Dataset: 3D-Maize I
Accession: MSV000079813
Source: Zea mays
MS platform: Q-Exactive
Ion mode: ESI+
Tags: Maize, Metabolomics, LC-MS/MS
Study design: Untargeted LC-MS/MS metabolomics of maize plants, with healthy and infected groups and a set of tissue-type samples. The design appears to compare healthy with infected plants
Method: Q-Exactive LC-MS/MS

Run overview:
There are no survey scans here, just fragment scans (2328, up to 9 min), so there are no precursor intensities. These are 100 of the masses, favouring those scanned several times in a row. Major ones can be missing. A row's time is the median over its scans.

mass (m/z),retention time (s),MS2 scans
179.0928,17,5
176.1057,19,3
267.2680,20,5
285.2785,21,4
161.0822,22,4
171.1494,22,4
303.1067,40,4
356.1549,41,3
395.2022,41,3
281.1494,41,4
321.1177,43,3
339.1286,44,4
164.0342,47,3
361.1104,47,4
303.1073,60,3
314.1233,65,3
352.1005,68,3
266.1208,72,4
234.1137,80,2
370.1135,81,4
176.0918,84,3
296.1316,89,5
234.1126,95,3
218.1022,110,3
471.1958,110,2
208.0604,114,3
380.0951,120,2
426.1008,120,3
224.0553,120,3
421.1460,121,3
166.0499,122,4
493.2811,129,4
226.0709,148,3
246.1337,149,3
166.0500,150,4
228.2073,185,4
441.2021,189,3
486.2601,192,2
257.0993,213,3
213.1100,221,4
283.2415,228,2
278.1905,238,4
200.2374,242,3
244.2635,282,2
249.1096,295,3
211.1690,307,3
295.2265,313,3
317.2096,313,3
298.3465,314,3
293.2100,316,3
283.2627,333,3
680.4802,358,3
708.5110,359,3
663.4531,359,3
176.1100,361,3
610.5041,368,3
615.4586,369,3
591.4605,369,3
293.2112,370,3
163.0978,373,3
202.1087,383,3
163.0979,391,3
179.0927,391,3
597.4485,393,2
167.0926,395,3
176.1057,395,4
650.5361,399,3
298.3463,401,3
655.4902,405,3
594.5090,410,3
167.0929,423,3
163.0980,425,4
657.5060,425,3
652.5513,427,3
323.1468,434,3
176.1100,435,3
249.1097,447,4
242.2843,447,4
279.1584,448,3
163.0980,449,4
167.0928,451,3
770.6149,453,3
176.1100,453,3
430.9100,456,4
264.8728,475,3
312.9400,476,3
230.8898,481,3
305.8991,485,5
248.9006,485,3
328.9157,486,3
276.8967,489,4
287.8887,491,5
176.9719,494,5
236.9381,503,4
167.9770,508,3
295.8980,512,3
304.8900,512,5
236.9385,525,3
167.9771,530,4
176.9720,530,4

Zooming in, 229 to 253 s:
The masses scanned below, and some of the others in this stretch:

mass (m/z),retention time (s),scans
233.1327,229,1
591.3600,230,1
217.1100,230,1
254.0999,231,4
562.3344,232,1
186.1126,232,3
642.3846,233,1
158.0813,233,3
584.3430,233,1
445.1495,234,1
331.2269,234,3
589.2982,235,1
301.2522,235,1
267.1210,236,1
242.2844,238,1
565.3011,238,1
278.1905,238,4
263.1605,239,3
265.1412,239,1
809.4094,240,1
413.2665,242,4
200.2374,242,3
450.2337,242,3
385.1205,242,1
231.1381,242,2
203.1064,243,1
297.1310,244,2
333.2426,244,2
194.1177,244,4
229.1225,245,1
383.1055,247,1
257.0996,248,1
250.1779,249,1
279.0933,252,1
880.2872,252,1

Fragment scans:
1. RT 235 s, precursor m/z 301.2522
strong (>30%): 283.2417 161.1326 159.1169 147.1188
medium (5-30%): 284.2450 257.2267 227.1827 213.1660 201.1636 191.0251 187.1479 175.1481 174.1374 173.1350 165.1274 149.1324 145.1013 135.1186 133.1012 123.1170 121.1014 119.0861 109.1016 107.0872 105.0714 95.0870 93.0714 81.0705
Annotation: Assigned product ions: 283.2417 C21H31+, 161.1326 C12H17+, 159.1169 C12H15+. Composition C21H33O+; not identified further. Confidence 1.00. Class: Steroids and steroid derivatives.

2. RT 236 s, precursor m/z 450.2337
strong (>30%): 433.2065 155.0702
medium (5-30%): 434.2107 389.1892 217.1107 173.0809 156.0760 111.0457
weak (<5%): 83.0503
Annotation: Assigned product ions: 433.2065 C20H33O10+, 173.0809 C8H13O4+, 155.0702 C8H11O3+, 83.0503 C5H7O+. Likely 1,4,7,14,17,20-hexaoxacyclohexacosane-8,13,21,26-tetrone, O=C1CCCCC(=O)OCCOCCOC(=O)CCCCC(=O)OCCOCCO1 (C20H32O10, [M+NH4]+). Confidence 0.73.
Possible structures for C20H32O10 [M+NH4]+ (probability):
  1,4,7,14,17,20-hexaoxacyclohexacosane-8,13,21,26-tetrone, O=C1CCCCC(=O)OCCOCCOC(=O)CCCCC(=O)OCCOCCO1 0.73
  other 0.27

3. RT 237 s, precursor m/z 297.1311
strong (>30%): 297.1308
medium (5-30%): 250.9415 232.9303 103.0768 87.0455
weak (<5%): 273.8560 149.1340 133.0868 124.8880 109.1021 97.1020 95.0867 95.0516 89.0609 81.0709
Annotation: Ion formula probably C13H22NaO6+. This spectrum alone may not be enough to confirm it.

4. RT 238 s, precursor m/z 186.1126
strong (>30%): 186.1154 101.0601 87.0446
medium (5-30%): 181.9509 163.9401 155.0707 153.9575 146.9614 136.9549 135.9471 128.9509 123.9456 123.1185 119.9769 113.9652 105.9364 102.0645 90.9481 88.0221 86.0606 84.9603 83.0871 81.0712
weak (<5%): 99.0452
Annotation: Assigned product ions: 101.0601 C5H9O2+, 87.0446 C4H7O2+, 86.0606 C4H8NO+. Ion formula probably C9H16NO3+. Confidence 0.78.

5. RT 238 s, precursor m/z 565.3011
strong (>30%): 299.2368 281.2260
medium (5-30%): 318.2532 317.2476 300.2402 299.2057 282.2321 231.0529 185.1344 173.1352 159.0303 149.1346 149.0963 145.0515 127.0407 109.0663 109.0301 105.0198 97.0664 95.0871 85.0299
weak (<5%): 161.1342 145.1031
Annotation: Composition C30H45O10+; not identified further. This scan alone may not settle the call. Confidence 0.94.

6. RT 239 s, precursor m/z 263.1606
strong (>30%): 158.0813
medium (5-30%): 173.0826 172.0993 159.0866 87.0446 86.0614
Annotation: Peaks explained: 158.0813 C7H12NO3+, 87.0446 C4H7O2+. Ion formula probably C11H23N2O5+. Confidence 0.80.
Possible structures (probability):
  NCCOCCOCCNC(=O)CCCC(=O)O as [M+H]+ 0.06
  2-(butanoylamino)-5-ethoxy-5-oxopentanoic acid, CCCC(=O)NC(CCC(=O)OCC)C(=O)O as [M+NH4]+ 0.06
  other 0.88

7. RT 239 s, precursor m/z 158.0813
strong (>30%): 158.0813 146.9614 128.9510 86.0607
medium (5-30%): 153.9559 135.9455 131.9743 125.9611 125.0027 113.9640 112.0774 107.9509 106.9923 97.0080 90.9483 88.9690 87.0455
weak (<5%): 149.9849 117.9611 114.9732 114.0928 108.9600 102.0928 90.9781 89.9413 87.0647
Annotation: Mass differences fit CH2O2 to 112.0774. Ion formula probably C7H12NO3+. Another ion of the same compound would help confirm this. Some main peaks are unassigned, so the spectrum may be mixed.

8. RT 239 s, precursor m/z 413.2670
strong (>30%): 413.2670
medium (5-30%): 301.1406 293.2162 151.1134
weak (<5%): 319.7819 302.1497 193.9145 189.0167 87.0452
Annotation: Fragment formulas: 189.0167 C8H6NaO4+, 87.0452 C4H7O2+. Composition C24H38NaO4+; not identified further.

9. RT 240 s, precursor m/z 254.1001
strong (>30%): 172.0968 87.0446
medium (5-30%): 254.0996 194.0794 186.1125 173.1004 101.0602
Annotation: Fragment formulas: 186.1125 C9H16NO3+, 172.0968 C8H14NO3+, 87.0446 C4H7O2+. [M+Na]+ of C10H17NO5; best candidate, uncertain: 2-[acetyl(2-acetyloxyethyl)amino]ethyl acetate, CC(=O)OCCN(CCOC(C)=O)C(C)=O. Confidence 0.65.
Possible structures for C10H17NO5 [M+Na]+ (probability):
  2-[acetyl(2-acetyloxyethyl)amino]ethyl acetate, CC(=O)OCCN(CCOC(C)=O)C(C)=O 0.65
  other 0.35

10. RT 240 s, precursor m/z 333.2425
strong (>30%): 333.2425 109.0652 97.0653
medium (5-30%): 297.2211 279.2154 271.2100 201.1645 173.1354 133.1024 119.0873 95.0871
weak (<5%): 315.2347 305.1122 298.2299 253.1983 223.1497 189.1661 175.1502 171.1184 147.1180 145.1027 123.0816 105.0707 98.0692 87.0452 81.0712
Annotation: Composition C21H33O3+; not identified further. This scan alone may not settle the call. Confidence 0.90.
Possible structures for C21H32O3 [M+H]+ (probability):
  CC(O)C1(O)CCC2C3CCC4=CC(=O)CCC4(C)C3CCC21C 0.19
  CC(O)C1CCC2C3CCC4=CC(=O)CCC4(C)C3C(O)CC12C 0.05
  CC(O)C1CCC2C3CC(O)C4=CC(=O)CCC4(C)C3CCC12C 0.04
  CC(O)C1CCC2C3CCC4=CC(=O)CCC4(C)C3CCC12CO 0.04
  17,21-Dihydroxypregn-4-en-3-one, CC12CCC(=O)C=C1CCC1C2CCC2(C)C1CCC2(O)CCO 0.03
  other 0.65

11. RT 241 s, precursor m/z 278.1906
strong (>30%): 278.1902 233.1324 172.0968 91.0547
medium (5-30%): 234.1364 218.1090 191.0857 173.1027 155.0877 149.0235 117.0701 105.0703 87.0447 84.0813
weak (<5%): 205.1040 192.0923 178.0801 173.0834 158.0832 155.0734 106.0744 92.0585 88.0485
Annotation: Mass differences fit C2H7N to 233.1324. Peaks explained: 233.1324 C18H17+, 91.0547 C7H7+. Composition C20H24N+; not identified further. Confidence 1.00.

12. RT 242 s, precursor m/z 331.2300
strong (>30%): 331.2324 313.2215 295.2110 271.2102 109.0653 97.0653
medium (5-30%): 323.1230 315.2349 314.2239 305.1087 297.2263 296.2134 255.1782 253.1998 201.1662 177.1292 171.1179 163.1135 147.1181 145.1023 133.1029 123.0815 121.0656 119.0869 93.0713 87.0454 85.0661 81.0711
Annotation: Ion formula probably C18H35O3S+. Confidence 0.57.

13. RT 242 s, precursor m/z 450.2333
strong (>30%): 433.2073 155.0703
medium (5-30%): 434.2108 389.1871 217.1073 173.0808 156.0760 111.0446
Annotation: Mass differences fit NH3 to 433.2073. Likely 1,4,7,14,17,20-hexaoxacyclohexacosane-8,13,21,26-tetrone, O=C1CCCCC(=O)OCCOCCOC(=O)CCCCC(=O)OCCOCCO1 (C20H32O10, [M+NH4]+). Confidence 0.74.
Possible structures for C20H32O10 [M+NH4]+ (probability):
  1,4,7,14,17,20-hexaoxacyclohexacosane-8,13,21,26-tetrone, O=C1CCCCC(=O)OCCOCCOC(=O)CCCCC(=O)OCCOCCO1 0.74
  other 0.26

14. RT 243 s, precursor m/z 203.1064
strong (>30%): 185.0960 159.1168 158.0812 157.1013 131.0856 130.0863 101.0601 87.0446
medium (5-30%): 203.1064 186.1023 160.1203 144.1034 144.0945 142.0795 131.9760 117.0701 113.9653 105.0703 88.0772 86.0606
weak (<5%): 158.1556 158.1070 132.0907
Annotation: Peaks explained: 159.1168 C12H15+, 101.0601 C5H9O2+. Composition C13H15O2+; not identified further. Confidence 0.99.

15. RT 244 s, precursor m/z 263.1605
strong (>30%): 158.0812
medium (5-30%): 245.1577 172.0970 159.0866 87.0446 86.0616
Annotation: Mass differences fit C3H9NO2 to 172.0970. Assigned product ions: 172.0970 C8H14NO3+, 158.0812 C7H12NO3+, 87.0446 C4H7O2+. Ion formula probably C11H23N2O5+. Confidence 0.80.
Possible structures (probability):
  NCCOCCOCCNC(=O)CCCC(=O)O as [M+H]+ 0.06
  2-(butanoylamino)-5-ethoxy-5-oxopentanoic acid, CCCC(=O)NC(CCC(=O)OCC)C(=O)O as [M+NH4]+ 0.06
  other 0.88

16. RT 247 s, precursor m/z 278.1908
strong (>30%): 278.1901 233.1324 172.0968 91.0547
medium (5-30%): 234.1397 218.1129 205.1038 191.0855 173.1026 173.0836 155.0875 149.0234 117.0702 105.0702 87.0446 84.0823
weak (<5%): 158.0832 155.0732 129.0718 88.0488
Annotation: Assigned product ions: 233.1324 C18H17+, 117.0702 C9H9+, 105.0702 C8H9+, 91.0547 C7H7+. Composition C20H24N+; not identified further.

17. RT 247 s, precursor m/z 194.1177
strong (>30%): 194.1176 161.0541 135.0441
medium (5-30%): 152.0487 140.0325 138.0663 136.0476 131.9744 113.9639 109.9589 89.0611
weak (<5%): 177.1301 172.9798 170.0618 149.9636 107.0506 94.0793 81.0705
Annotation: Mass differences fit C3H9N to 135.0441. Composition C11H16NO2+; not identified further.

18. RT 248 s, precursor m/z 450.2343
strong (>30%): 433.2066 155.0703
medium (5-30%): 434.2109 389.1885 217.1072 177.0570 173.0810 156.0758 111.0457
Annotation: Fragments: 433.2066 C20H33O10+, 155.0703 C8H11O3+. Likely 1,4,7,14,17,20-hexaoxacyclohexacosane-8,13,21,26-tetrone, O=C1CCCCC(=O)OCCOCCOC(=O)CCCCC(=O)OCCOCCO1 (C20H32O10, [M+NH4]+). Confidence 0.72. Class: Carboxylic acids and derivatives.
Possible structures for C20H32O10 [M+NH4]+ (probability):
  1,4,7,14,17,20-hexaoxacyclohexacosane-8,13,21,26-tetrone, O=C1CCCCC(=O)OCCOCCOC(=O)CCCCC(=O)OCCOCCO1 0.72
  other 0.28

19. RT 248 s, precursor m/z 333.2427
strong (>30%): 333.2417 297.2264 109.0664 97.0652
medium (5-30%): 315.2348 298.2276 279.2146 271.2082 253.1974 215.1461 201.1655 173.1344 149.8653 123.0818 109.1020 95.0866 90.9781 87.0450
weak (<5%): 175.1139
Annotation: Peaks explained: 97.0652 C6H9O+, 87.0450 C4H7O2+. Composition C21H33O3+; not identified further.

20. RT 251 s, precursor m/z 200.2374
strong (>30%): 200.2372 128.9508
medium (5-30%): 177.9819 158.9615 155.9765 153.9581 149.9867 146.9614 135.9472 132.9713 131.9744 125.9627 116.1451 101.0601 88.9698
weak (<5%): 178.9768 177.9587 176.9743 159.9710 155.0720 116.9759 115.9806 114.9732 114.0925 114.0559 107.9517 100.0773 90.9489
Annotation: Ion formula probably C13H30N+. This scan alone may not settle the call. Some main peaks are unassigned, so the spectrum may be mixed.

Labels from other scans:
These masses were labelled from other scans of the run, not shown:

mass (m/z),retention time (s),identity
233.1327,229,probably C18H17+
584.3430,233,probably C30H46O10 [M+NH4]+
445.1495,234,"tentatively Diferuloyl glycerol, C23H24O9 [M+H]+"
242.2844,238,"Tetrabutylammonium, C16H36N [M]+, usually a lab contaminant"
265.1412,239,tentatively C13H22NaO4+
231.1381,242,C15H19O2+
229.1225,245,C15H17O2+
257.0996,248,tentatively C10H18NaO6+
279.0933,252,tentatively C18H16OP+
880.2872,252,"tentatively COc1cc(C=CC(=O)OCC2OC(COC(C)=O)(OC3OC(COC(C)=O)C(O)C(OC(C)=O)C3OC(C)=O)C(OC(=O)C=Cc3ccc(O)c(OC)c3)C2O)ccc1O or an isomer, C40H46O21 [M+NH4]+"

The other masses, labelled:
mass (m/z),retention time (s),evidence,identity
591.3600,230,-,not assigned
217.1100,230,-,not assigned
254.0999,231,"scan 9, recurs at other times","tentatively 2-[acetyl(2-acetyloxyethyl)amino]ethyl acetate, C10H17NO5 [M+Na]+, usually a lab contaminant (perhaps background, or a peak's tail)"
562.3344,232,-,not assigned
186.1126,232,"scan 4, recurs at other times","tentatively C9H16NO3+ (perhaps background, or a peak's tail)"
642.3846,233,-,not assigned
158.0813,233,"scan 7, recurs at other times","tentatively C7H12NO3+ (the spectrum may be mixed) (perhaps background, or a peak's tail)"
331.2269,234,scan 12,tentatively C18H35O3S+
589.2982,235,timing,probably [M+Na]+ of the molecule that gives 584.3430 (C30H46O10)
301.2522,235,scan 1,C21H33O+
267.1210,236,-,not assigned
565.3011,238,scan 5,probably C30H45O10+
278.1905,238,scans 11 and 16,C20H24N+
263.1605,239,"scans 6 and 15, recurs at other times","tentatively C11H23N2O5+ (perhaps background, or a peak's tail)"
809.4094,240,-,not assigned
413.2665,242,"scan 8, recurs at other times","probably C24H38NaO4+ (perhaps background, or a peak's tail)"
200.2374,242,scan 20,tentatively C13H30N+ (the spectrum may be mixed)
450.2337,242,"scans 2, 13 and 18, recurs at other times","likely 1,4,7,14,17,20-hexaoxacyclohexacosane-8,13,21,26-tetrone, C20H32O10 [M+NH4]+, usually a lab contaminant (perhaps background, or a peak's tail)"
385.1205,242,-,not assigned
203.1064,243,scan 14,C13H15O2+
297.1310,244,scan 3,tentatively C13H22NaO6+
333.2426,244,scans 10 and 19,probably C21H33O3+
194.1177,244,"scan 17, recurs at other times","probably C11H16NO2+ (perhaps background, or a peak's tail)"
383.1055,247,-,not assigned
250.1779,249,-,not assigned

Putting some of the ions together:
- At 233 s, 2 masses probably come from one molecule, C30H46O10: 584.3430 [M+NH4]+ and 589.2982 [M+Na]+.